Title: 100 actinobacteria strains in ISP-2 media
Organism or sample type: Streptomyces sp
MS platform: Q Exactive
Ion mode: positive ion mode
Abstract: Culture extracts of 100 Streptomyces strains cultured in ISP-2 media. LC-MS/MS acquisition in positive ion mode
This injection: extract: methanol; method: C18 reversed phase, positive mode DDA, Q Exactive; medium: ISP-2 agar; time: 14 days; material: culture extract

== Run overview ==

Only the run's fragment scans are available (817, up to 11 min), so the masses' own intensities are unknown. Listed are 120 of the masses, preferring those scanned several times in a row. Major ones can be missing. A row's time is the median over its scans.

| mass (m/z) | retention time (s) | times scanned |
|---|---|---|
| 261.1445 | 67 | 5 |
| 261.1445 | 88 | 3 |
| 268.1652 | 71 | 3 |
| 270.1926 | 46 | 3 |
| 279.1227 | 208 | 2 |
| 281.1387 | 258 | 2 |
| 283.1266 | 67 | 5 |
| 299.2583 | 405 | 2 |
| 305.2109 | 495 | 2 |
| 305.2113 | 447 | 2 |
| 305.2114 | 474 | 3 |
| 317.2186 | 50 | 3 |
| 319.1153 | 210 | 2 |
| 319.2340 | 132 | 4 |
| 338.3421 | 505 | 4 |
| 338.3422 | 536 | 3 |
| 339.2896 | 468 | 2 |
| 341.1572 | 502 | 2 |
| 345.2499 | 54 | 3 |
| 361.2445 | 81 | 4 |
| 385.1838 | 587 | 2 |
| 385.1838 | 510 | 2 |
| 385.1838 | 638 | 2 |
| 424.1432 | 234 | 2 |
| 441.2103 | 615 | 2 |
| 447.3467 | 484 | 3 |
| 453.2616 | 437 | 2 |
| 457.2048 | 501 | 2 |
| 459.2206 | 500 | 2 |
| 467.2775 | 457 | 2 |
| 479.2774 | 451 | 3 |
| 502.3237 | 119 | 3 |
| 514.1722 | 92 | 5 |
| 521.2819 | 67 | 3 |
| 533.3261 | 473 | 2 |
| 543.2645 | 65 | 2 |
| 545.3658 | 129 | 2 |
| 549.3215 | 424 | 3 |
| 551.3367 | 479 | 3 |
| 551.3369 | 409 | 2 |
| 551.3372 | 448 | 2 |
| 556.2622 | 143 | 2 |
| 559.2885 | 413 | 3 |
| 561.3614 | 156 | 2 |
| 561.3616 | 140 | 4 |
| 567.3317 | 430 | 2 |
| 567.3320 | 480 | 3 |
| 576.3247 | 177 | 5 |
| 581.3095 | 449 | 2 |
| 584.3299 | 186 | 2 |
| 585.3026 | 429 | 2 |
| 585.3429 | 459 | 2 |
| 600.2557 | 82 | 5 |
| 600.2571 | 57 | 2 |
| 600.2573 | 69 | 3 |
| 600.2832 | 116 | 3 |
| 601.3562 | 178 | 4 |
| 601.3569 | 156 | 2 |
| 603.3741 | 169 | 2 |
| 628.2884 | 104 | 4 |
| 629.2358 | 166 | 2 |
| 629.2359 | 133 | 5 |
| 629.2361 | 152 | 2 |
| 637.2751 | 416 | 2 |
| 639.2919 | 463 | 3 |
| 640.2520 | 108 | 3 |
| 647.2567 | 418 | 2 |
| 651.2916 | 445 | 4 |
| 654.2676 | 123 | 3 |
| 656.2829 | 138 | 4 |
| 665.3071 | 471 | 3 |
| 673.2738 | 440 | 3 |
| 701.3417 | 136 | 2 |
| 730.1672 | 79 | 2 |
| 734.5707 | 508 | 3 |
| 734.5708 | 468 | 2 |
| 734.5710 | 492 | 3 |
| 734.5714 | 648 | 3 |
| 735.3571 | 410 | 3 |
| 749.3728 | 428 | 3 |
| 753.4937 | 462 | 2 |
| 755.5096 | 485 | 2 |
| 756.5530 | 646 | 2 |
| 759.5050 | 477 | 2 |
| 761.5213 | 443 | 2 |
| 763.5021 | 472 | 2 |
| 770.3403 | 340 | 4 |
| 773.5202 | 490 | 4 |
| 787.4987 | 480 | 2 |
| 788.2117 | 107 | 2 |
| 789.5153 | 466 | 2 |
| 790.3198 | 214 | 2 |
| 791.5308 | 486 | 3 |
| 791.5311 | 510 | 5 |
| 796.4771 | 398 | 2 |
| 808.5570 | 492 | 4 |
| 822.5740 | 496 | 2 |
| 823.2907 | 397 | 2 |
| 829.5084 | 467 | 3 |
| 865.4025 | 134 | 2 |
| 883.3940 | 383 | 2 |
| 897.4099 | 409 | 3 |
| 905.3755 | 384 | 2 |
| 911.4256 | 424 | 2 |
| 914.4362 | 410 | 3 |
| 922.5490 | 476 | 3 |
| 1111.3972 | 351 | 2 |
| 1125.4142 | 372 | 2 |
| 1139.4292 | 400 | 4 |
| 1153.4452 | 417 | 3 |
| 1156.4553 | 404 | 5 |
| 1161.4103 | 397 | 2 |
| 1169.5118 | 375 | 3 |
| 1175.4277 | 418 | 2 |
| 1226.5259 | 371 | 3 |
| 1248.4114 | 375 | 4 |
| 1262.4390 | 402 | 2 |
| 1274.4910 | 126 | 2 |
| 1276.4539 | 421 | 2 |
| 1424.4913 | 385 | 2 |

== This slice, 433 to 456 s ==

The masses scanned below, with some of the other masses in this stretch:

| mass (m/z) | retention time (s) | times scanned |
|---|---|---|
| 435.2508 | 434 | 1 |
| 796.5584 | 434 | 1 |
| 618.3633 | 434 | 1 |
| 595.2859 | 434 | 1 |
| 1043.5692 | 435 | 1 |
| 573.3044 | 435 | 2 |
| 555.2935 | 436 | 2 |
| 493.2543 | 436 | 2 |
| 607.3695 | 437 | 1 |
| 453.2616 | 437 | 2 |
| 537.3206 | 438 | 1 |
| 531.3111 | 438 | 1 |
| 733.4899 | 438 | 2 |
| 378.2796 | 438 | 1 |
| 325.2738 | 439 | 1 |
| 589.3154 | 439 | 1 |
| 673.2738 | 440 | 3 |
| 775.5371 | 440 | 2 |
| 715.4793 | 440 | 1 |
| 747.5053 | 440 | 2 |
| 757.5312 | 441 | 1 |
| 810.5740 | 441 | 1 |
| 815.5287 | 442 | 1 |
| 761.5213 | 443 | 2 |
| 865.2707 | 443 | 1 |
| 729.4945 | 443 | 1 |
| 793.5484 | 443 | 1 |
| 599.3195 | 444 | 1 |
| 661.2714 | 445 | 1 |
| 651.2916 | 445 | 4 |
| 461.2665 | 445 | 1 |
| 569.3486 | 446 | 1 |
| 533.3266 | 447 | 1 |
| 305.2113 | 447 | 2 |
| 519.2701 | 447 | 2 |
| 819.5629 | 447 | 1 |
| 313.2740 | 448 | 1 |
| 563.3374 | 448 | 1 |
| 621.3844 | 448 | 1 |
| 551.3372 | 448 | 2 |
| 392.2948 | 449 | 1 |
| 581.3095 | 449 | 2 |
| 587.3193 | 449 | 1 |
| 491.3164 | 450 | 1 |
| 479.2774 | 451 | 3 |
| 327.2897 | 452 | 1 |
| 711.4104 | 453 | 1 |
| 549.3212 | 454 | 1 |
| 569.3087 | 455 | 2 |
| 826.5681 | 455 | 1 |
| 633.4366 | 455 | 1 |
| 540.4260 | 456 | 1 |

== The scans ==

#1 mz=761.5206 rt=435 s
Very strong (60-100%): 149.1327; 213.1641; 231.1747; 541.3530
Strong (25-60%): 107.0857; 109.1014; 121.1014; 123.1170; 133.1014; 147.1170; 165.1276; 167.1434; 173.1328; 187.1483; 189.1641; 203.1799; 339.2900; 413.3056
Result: Best ion formula, uncertain: C44H73O10+.
Peaks:
107.0857 C8H11+
109.1014 C8H13+
121.1014 C9H13+
123.1170 C9H15+
133.1014 C10H13+
147.1170 C11H15+
149.1327 C11H17+
165.1276 C11H17O+
167.1434 C11H19O+
173.1328 C13H17+
187.1483 C14H19+
189.1641 C14H21+
203.1799 C15H23+
213.1641 C16H21+
231.1747 C16H23O+
339.2900 C21H39O3+
413.3056 C27H41O3+
541.3530 C33H49O6+
Candidates for C44H72O10 [M+H]+, with the chance of each:
14% Rutamycin B, CCC1C=CC=CCC(C)C(O)C(C)C(=O)C(C)C(O)C(C)C(=O)C(C)C(O)C(C)C=CC(=O)OC2CC3(CCC(C)C(CC(C)O)O3)OC(CC1)C2C
86% not listed

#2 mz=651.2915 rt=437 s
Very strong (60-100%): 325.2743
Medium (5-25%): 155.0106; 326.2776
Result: Best ion formula, uncertain: C26H53O14P2+.
Peaks:
155.0106 C3H8O5P+
325.2743 C20H37O3+
Candidates for C26H52O14P2 [M+H]+, with the chance of each:
15% CCCCCCCC=CCCCCCCCC(=O)OCC(O)COP(=O)(O)OCC(O)COP(=O)(O)OCC(O)CO (in silico)
85% not listed

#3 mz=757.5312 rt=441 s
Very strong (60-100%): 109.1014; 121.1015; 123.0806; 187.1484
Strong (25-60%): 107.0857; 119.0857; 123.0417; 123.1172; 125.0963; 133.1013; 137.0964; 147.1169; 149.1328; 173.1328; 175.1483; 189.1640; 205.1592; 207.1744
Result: Ranked ion formulas (unconfirmed): C38H77O14+ 0.73. If right, neutral C38H76O14, [M+H]+. If C38H77O14+: fragment formulas: 207.1744 C14H23O+, 205.1592 C14H21O+, 189.1640 C14H21+, 187.1484 C14H19+, 175.1483 C13H19+, 173.1328 C13H17+, 149.1328 C11H17+, 147.1169 C11H15+, 137.0964 C9H13O+, 133.1013 C10H13+, 125.0963 C8H13O+, 123.1172 C9H15+, 121.1015 C9H13+, 119.0857 C9H11+, 109.1014 C8H13+, 107.0857 C8H11+.

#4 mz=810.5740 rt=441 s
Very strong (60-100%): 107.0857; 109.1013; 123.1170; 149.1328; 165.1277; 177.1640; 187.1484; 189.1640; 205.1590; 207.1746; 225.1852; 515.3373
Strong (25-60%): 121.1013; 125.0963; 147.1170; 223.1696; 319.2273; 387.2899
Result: Likely formula C45H76O11 ([M+NH4]+, ion C45H80NO11+).
Peaks:
107.0857 C8H11+
109.1013 C8H13+
121.1013 C9H13+
123.1170 C9H15+
125.0963 C8H13O+
147.1170 C11H15+
149.1328 C11H17+
165.1277 C11H17O+
177.1640 C13H21+
187.1484 C14H19+
189.1640 C14H21+
205.1590 C14H21O+
207.1746 C14H23O+
223.1696 C14H23O2+
225.1852 C14H25O2+
319.2273 C20H31O3+
387.2899 C25H39O3+

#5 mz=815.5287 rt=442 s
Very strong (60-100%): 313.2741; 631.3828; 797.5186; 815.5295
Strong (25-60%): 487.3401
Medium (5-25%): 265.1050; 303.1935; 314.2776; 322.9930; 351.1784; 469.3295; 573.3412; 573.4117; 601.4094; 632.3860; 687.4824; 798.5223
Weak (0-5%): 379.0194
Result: Comes out with scan 4, and together they fit one molecule, C45H76O11, as [M+NH4]+ there and [M+Na]+ here. The ion is then C45H76NaO11+.
Peaks:
265.1050 C12H18NaO5+
303.1935 C17H28NaO3+
313.2741 C19H37O3+
351.1784 C17H28NaO6+
469.3295 C28H46NaO4+
487.3401 C28H48NaO5+
573.4117 C33H58NaO6+
797.5186 C45H74NaO10+ (loss of H2O)
815.5295 C45H76NaO11+ precursor

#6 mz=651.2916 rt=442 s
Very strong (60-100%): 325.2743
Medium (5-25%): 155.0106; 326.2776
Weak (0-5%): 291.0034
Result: Best ion formula, uncertain: C26H53O14P2+.
Peaks:
155.0106 C3H8O5P+
291.0034 C6H13O9P2+
325.2743 C20H37O3+
Candidates for C26H52O14P2 [M+H]+, with the chance of each:
15% CCCCCCCC=CCCCCCCCC(=O)OCC(O)COP(=O)(O)OCC(O)COP(=O)(O)OCC(O)CO (in silico)
85% not listed

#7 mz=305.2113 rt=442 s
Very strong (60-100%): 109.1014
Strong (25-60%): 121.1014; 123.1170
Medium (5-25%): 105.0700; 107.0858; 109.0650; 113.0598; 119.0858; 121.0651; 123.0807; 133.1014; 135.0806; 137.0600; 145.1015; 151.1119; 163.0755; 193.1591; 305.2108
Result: Likely formula C19H28O3 ([M+H]+, ion C19H29O3+).
Peaks:
105.0700 C8H9+
107.0858 C8H11+ (loss of C11H18O3)
109.0650 C7H9O+ (loss of C12H20O2)
109.1014 C8H13+ (loss of C11H16O3)
113.0598 C6H9O2+ (loss of C13H20O)
119.0858 C9H11+ (loss of C10H18O3)
121.0651 C8H9O+ (loss of C11H20O2)
121.1014 C9H13+ (loss of C10H16O3)
123.1170 C9H15+ (loss of C10H14O3)
133.1014 C10H13+ (loss of C9H16O3)
135.0806 C9H11O+ (loss of C10H18O2)
137.0600 C8H9O2+ (loss of C11H20O)
145.1015 C11H13+ (loss of C8H16O3)
151.1119 C10H15O+ (loss of C9H14O2)
163.0755 C10H11O2+ (loss of C9H18O)
193.1591 C13H21O+ (loss of C6H8O2)
305.2108 C19H29O3+ precursor

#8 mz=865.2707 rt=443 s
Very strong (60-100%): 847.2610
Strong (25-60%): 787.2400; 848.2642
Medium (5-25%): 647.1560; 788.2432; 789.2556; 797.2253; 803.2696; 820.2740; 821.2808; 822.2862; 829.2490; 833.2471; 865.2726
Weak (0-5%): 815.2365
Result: Neutral losses: H2O to 847.2610, CO2 to 821.2808.

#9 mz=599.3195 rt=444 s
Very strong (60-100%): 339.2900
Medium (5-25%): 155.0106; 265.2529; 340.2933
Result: Likely formula C27H51O12P ([M+H]+, ion C27H52O12P+). Class: Glycerophospholipids.
Peaks:
155.0106 C3H8O5P+
265.2529 C18H33O+
339.2900 C21H39O3+

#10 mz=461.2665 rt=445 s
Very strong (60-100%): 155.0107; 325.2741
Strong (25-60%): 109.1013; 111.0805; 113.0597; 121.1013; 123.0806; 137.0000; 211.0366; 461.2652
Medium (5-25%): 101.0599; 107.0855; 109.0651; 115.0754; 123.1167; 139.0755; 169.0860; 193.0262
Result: Ranked ion formulas (unconfirmed): C23H42O7P+ 0.81. If right, neutral C23H41O7P, [M+H]+. If C23H42O7P+: peaks explained: 325.2741 C20H37O3+, 211.0366 C6H12O6P+, 193.0262 C6H10O5P+, 169.0860 C9H13O3+, 155.0107 C3H8O5P+, 139.0755 C8H11O2+, 137.0000 C3H6O4P+, 123.1167 C9H15+, 121.1013 C9H13+, 115.0754 C6H11O2+, 113.0597 C6H9O2+, 111.0805 C7H11O+, 109.1013 C8H13+, 109.0651 C7H9O+, 107.0855 C8H11+, 101.0599 C5H9O2+.

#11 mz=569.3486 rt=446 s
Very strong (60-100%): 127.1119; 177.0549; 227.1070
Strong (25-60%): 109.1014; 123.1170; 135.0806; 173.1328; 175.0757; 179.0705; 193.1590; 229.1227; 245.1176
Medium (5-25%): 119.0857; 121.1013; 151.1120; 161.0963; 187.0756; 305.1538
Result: Best ion formula, uncertain: C34H49O7+. Another ion of the same compound would help confirm this.
Peaks:
109.1014 C8H13+
119.0857 C9H11+
121.1013 C9H13+
123.1170 C9H15+
127.1119 C8H15O+
135.0806 C9H11O+
151.1120 C10H15O+
161.0963 C11H13O+
173.1328 C13H17+
175.0757 C11H11O2+
177.0549 C10H9O3+
179.0705 C10H11O3+
187.0756 C12H11O2+
193.1590 C13H21O+
227.1070 C15H15O2+
229.1227 C15H17O2+
245.1176 C15H17O3+
305.1538 C21H21O2+

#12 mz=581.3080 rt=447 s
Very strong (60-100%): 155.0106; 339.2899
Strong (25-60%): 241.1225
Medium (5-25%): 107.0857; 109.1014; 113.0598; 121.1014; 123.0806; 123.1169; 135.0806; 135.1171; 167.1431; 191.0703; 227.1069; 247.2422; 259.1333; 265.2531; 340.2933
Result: Likely formula C29H44N2O10 ([M+H]+, ion C29H45N2O10+). Class: Carboxylic acids and derivatives. This scan alone may not settle the call.
Peaks:
107.0857 C8H11+
109.1014 C8H13+
113.0598 C6H9O2+
121.1014 C9H13+
123.1169 C9H15+
135.0806 C9H11O+
135.1171 C10H15+
167.1431 C11H19O+
191.0703 C11H11O3+
227.1069 C15H15O2+
241.1225 C16H17O2+
247.2422 C18H31+
259.1333 C16H19O3+
265.2531 C18H33O+
339.2899 C21H39O3+

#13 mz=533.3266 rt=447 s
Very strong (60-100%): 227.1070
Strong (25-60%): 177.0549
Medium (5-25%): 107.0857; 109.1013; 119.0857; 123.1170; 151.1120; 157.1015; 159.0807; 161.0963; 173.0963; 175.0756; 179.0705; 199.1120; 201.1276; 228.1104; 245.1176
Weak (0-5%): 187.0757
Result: Best ion formula, uncertain: C34H45O5+.
Peaks:
107.0857 C8H11+
109.1013 C8H13+
119.0857 C9H11+
123.1170 C9H15+
151.1120 C10H15O+
157.1015 C12H13+
159.0807 C11H11O+
161.0963 C11H13O+
173.0963 C12H13O+
175.0756 C11H11O2+
177.0549 C10H9O3+
179.0705 C10H11O3+
187.0757 C12H11O2+
199.1120 C14H15O+
201.1276 C14H17O+
227.1070 C15H15O2+
245.1176 C15H17O3+

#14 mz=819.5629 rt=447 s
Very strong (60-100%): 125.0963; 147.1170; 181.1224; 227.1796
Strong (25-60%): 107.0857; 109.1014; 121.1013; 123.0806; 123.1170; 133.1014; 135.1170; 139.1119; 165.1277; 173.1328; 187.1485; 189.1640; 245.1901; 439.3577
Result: Likely formula C47H78O11 ([M+H]+, ion C47H79O11+). Class: Macrolides and analogues.
Peaks:
107.0857 C8H11+
109.1014 C8H13+
121.1013 C9H13+
123.1170 C9H15+
125.0963 C8H13O+
133.1014 C10H13+
135.1170 C10H15+
139.1119 C9H15O+
147.1170 C11H15+
165.1277 C11H17O+
173.1328 C13H17+
181.1224 C11H17O2+
187.1485 C14H19+
189.1640 C14H21+
227.1796 C17H23+
245.1901 C17H25O+
439.3577 C30H47O2+
Candidates for C47H78O11 [M+H]+, with the chance of each:
38% CCC1C=CC=CCC(C)C(O)C(C)(O)C(=O)C(C)C(O)C(C)C(=O)C(C)C(O)C(C)C=C(C)C(=O)OC2C(C)C(CC1)OC1(CCC(C)C(CC(C)O)O1)C2CC
62% not listed

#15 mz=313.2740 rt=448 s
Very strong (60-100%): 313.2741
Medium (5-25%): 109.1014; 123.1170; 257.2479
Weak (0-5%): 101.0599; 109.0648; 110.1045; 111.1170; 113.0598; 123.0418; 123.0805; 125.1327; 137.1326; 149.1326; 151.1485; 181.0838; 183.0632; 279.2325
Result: Composition C19H37O3+; not identified further.
Peaks:
101.0599 C5H9O2+
109.0648 C7H9O+
109.1014 C8H13+
111.1170 C8H15+
113.0598 C6H9O2+
123.1170 C9H15+ (loss of C10H22O3)
125.1327 C9H17+ (loss of C10H20O3)
137.1326 C10H17+ (loss of C9H20O3)
149.1326 C11H17+
151.1485 C11H19+ (loss of C8H18O3)
257.2479 C16H33O2+ (loss of C3H4O)
279.2325 C18H31O2+
313.2741 C19H37O3+ precursor

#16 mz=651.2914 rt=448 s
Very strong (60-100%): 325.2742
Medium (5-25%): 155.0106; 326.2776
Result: Best ion formula, uncertain: C26H53O14P2+.
Peaks:
155.0106 C3H8O5P+
325.2742 C20H37O3+
Candidates for C26H52O14P2 [M+H]+, with the chance of each:
15% CCCCCCCC=CCCCCCCCC(=O)OCC(O)COP(=O)(O)OCC(O)COP(=O)(O)OCC(O)CO (in silico)
85% not listed

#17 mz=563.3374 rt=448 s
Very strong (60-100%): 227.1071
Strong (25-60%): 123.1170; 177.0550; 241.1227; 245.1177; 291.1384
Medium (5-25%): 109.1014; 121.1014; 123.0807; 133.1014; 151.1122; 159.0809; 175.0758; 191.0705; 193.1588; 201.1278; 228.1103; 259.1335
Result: Ranked ion formulas (unconfirmed): C35H47O6+ 0.89. If C35H47O6+: fragment formulas: 291.1384 C20H19O2+, 259.1335 C16H19O3+, 245.1177 C15H17O3+, 241.1227 C16H17O2+, 227.1071 C15H15O2+, 201.1278 C14H17O+, 193.1588 C13H21O+, 191.0705 C11H11O3+, 177.0550 C10H9O3+, 175.0758 C11H11O2+, 159.0809 C11H11O+, 151.1122 C10H15O+, 133.1014 C10H13+, 123.1170 C9H15+, 121.1014 C9H13+, 109.1014 C8H13+.

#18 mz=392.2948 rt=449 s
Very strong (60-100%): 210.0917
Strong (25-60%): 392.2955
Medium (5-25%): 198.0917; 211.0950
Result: Ranked ion formulas (unconfirmed): C27H38NO+ 0.87. If right, neutral C27H37NO, [M+H]+. If C27H38NO+: fragment formulas: 210.0917 C14H12NO+, 198.0917 C13H12NO+.

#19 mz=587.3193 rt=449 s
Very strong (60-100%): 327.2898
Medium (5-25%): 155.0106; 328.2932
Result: A weak lead: LPI 17:0, C26H51O12P, [M+H]+.
Peaks:
155.0106 C3H8O5P+
327.2898 C20H39O3+

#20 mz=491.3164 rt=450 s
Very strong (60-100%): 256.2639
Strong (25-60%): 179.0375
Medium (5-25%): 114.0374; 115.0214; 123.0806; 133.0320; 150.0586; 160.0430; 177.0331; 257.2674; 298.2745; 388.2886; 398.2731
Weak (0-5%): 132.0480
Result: Likely formula C24H46N2O6S ([M+H]+, ion C24H47N2O6S+). Class: Carboxylic acids and derivatives.
Peaks:
114.0374 C5H8NS+
115.0214 C5H7OS+
132.0480 C5H10NOS+
133.0320 C5H9O2S+
150.0586 C5H12NO2S+
160.0430 C6H10NO2S+
179.0375 C6H11O4S+
256.2639 C16H34NO+
298.2745 C18H36NO2+ (loss of C6H11NO4S)
388.2886 C21H42NO3S+ (loss of C3H5NO3)
398.2731 C22H40NO3S+ (loss of C2H7NO3)
Candidates for C24H46N2O6S [M+H]+, with the chance of each:
21% CCCCCCCCCCCCCCCC(=O)NC(CSCC(O)CO)C(=O)NCC(=O)O (in silico)
79% not listed

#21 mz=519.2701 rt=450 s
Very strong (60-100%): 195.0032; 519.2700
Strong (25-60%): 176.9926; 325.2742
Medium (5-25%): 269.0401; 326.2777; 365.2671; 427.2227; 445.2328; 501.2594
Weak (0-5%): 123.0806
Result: Likely formula C23H45O9P ([M+Na]+, ion C23H45NaO9P+).
Peaks:
176.9926 C3H7NaO5P+
195.0032 C3H9NaO6P+
325.2742 C20H37O3+ (loss of C3H8NaO6P)
365.2671 C20H38NaO4+ (loss of C3H7O5P)
427.2227 C20H37NaO6P+ (loss of C3H8O3)
445.2328 C20H39NaO7P+ (loss of C3H6O2)
501.2594 C23H43NaO8P+ (loss of H2O)
519.2700 C23H45NaO9P+ precursor

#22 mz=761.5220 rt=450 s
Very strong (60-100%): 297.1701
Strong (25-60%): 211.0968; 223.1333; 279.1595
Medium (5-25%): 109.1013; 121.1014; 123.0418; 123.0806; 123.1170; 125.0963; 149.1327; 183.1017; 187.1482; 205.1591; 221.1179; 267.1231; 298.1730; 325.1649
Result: By mass alone: 149.1327 C11H17+, 125.0963 C8H13O+, 123.1170 C9H15+, 121.1014 C9H13+, 109.1013 C8H13+.

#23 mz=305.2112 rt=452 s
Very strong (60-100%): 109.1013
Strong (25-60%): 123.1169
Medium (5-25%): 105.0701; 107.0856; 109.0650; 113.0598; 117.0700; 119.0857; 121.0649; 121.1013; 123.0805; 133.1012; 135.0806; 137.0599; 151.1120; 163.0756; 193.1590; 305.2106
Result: Composition C19H29O3+; not identified further.
Peaks:
105.0701 C8H9+
107.0856 C8H11+ (loss of C11H18O3)
109.0650 C7H9O+ (loss of C12H20O2)
109.1013 C8H13+ (loss of C11H16O3)
113.0598 C6H9O2+ (loss of C13H20O)
117.0700 C9H9+ (loss of C10H20O3)
119.0857 C9H11+ (loss of C10H18O3)
121.0649 C8H9O+ (loss of C11H20O2)
121.1013 C9H13+ (loss of C10H16O3)
123.1169 C9H15+ (loss of C10H14O3)
133.1012 C10H13+ (loss of C9H16O3)
135.0806 C9H11O+ (loss of C10H18O2)
137.0599 C8H9O2+ (loss of C11H20O)
151.1120 C10H15O+ (loss of C9H14O2)
163.0756 C10H11O2+ (loss of C9H18O)
193.1590 C13H21O+ (loss of C6H8O2)
305.2106 C19H29O3+ precursor

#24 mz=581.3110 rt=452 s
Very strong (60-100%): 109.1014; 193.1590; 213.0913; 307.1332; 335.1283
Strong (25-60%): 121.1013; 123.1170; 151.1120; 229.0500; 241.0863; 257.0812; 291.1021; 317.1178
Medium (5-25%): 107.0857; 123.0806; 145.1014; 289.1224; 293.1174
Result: Best ion formula, uncertain: C34H45O8+.
Peaks:
107.0857 C8H11+
109.1014 C8H13+
121.1013 C9H13+
123.1170 C9H15+
145.1014 C11H13+
151.1120 C10H15O+
193.1590 C13H21O+
213.0913 C14H13O2+
229.0500 C13H9O4+
241.0863 C15H13O3+
257.0812 C15H13O4+
289.1224 C20H17O2+
291.1021 C19H15O3+
293.1174 C19H17O3+
307.1332 C20H19O3+
317.1178 C21H17O3+
335.1283 C21H19O4+
Candidates for C34H44O8 [M+H]+, with the chance of each:
20% COC(=O)C1(C)CCC2(C)CCC3(C)C4CC(=O)c5c(cc(OC(C)=O)c(OC(C)=O)c5C=O)C4(C)CCC3(C)C2C1
80% not listed

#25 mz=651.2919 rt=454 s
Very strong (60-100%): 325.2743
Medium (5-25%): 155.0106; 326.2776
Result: Best ion formula, uncertain: C26H53O14P2+.
Peaks:
155.0106 C3H8O5P+
325.2743 C20H37O3+
Candidates for C26H52O14P2 [M+H]+, with the chance of each:
15% CCCCCCCC=CCCCCCCCC(=O)OCC(O)COP(=O)(O)OCC(O)COP(=O)(O)OCC(O)CO (in silico)
85% not listed

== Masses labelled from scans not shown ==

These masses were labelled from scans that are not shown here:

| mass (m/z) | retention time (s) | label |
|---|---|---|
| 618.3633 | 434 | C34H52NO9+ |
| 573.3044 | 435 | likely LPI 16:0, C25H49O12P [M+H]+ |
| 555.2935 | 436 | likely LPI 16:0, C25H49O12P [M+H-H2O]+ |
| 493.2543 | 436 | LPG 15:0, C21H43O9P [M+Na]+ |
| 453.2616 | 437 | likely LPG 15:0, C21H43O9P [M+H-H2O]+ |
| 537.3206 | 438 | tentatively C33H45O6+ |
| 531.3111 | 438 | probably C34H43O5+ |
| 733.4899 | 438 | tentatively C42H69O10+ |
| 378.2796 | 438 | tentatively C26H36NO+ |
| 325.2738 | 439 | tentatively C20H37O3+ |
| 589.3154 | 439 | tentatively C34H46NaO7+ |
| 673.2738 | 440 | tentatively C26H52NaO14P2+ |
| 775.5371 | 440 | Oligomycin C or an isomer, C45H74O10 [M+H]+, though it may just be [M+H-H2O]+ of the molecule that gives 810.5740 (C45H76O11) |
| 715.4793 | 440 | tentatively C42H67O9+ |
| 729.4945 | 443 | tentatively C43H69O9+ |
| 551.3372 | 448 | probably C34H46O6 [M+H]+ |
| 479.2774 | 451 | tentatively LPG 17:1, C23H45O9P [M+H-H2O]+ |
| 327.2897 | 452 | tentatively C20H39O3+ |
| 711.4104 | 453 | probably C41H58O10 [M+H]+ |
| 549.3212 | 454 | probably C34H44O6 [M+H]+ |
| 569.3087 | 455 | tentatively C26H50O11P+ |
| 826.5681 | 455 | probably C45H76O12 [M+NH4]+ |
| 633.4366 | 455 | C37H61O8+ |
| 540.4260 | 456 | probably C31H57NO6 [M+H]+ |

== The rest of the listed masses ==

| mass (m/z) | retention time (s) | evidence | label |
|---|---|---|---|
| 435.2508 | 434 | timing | probably [M+H-2H2O]+ of the molecule that gives 453.2616 (likely LPG 15:0) |
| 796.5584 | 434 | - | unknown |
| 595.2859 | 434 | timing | probably [M+Na]+ of the molecule that gives 573.3044 (likely LPI 16:0) |
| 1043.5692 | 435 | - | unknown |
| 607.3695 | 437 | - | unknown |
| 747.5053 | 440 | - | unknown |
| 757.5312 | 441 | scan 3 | unknown |
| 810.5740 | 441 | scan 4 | probably C45H76O11 [M+NH4]+ |
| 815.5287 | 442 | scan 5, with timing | probably [M+Na]+ of the molecule that gives 810.5740 (C45H76O11) |
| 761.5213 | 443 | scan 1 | tentatively C44H73O10+ |
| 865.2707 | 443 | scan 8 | unknown |
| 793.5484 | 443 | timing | probably [M+H]+ of the molecule that gives 810.5740 (C45H76O11) |
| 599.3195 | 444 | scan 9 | probably C27H51O12P [M+H]+ |
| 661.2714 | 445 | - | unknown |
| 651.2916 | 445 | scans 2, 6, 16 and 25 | tentatively C26H53O14P2+ |
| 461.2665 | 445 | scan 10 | unknown |
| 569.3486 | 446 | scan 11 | tentatively C34H49O7+ |
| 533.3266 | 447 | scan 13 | tentatively C34H45O5+ |
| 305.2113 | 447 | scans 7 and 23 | probably C19H28O3 [M+H]+ |
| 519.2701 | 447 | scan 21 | probably C23H45O9P [M+Na]+ |
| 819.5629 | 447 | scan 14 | probably C47H78O11 [M+H]+ |
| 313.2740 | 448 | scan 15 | C19H37O3+ |
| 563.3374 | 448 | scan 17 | unknown |
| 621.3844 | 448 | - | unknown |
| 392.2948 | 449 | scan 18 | unknown |
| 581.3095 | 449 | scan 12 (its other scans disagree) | probably C29H44N2O10 [M+H]+ |
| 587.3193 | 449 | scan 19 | tentatively LPI 17:0, C26H51O12P [M+H]+ |
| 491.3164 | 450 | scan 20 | probably C24H46N2O6S [M+H]+ |

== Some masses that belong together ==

- At 435 s, 2 masses probably come from one molecule, likely LPI 16:0 (C25H49O12P): 573.3044 [M+H]+ and 595.2859 [M+Na]+.
- At 437 s, 2 masses probably come from one molecule, likely LPG 15:0 (C21H43O9P): 453.2616 [M+H-H2O]+ and 435.2508 [M+H-2H2O]+.
- At 441 s, 3 masses probably come from one molecule, C45H76O11: 810.5740 [M+NH4]+, 793.5484 [M+H]+ and 815.5287 [M+Na]+.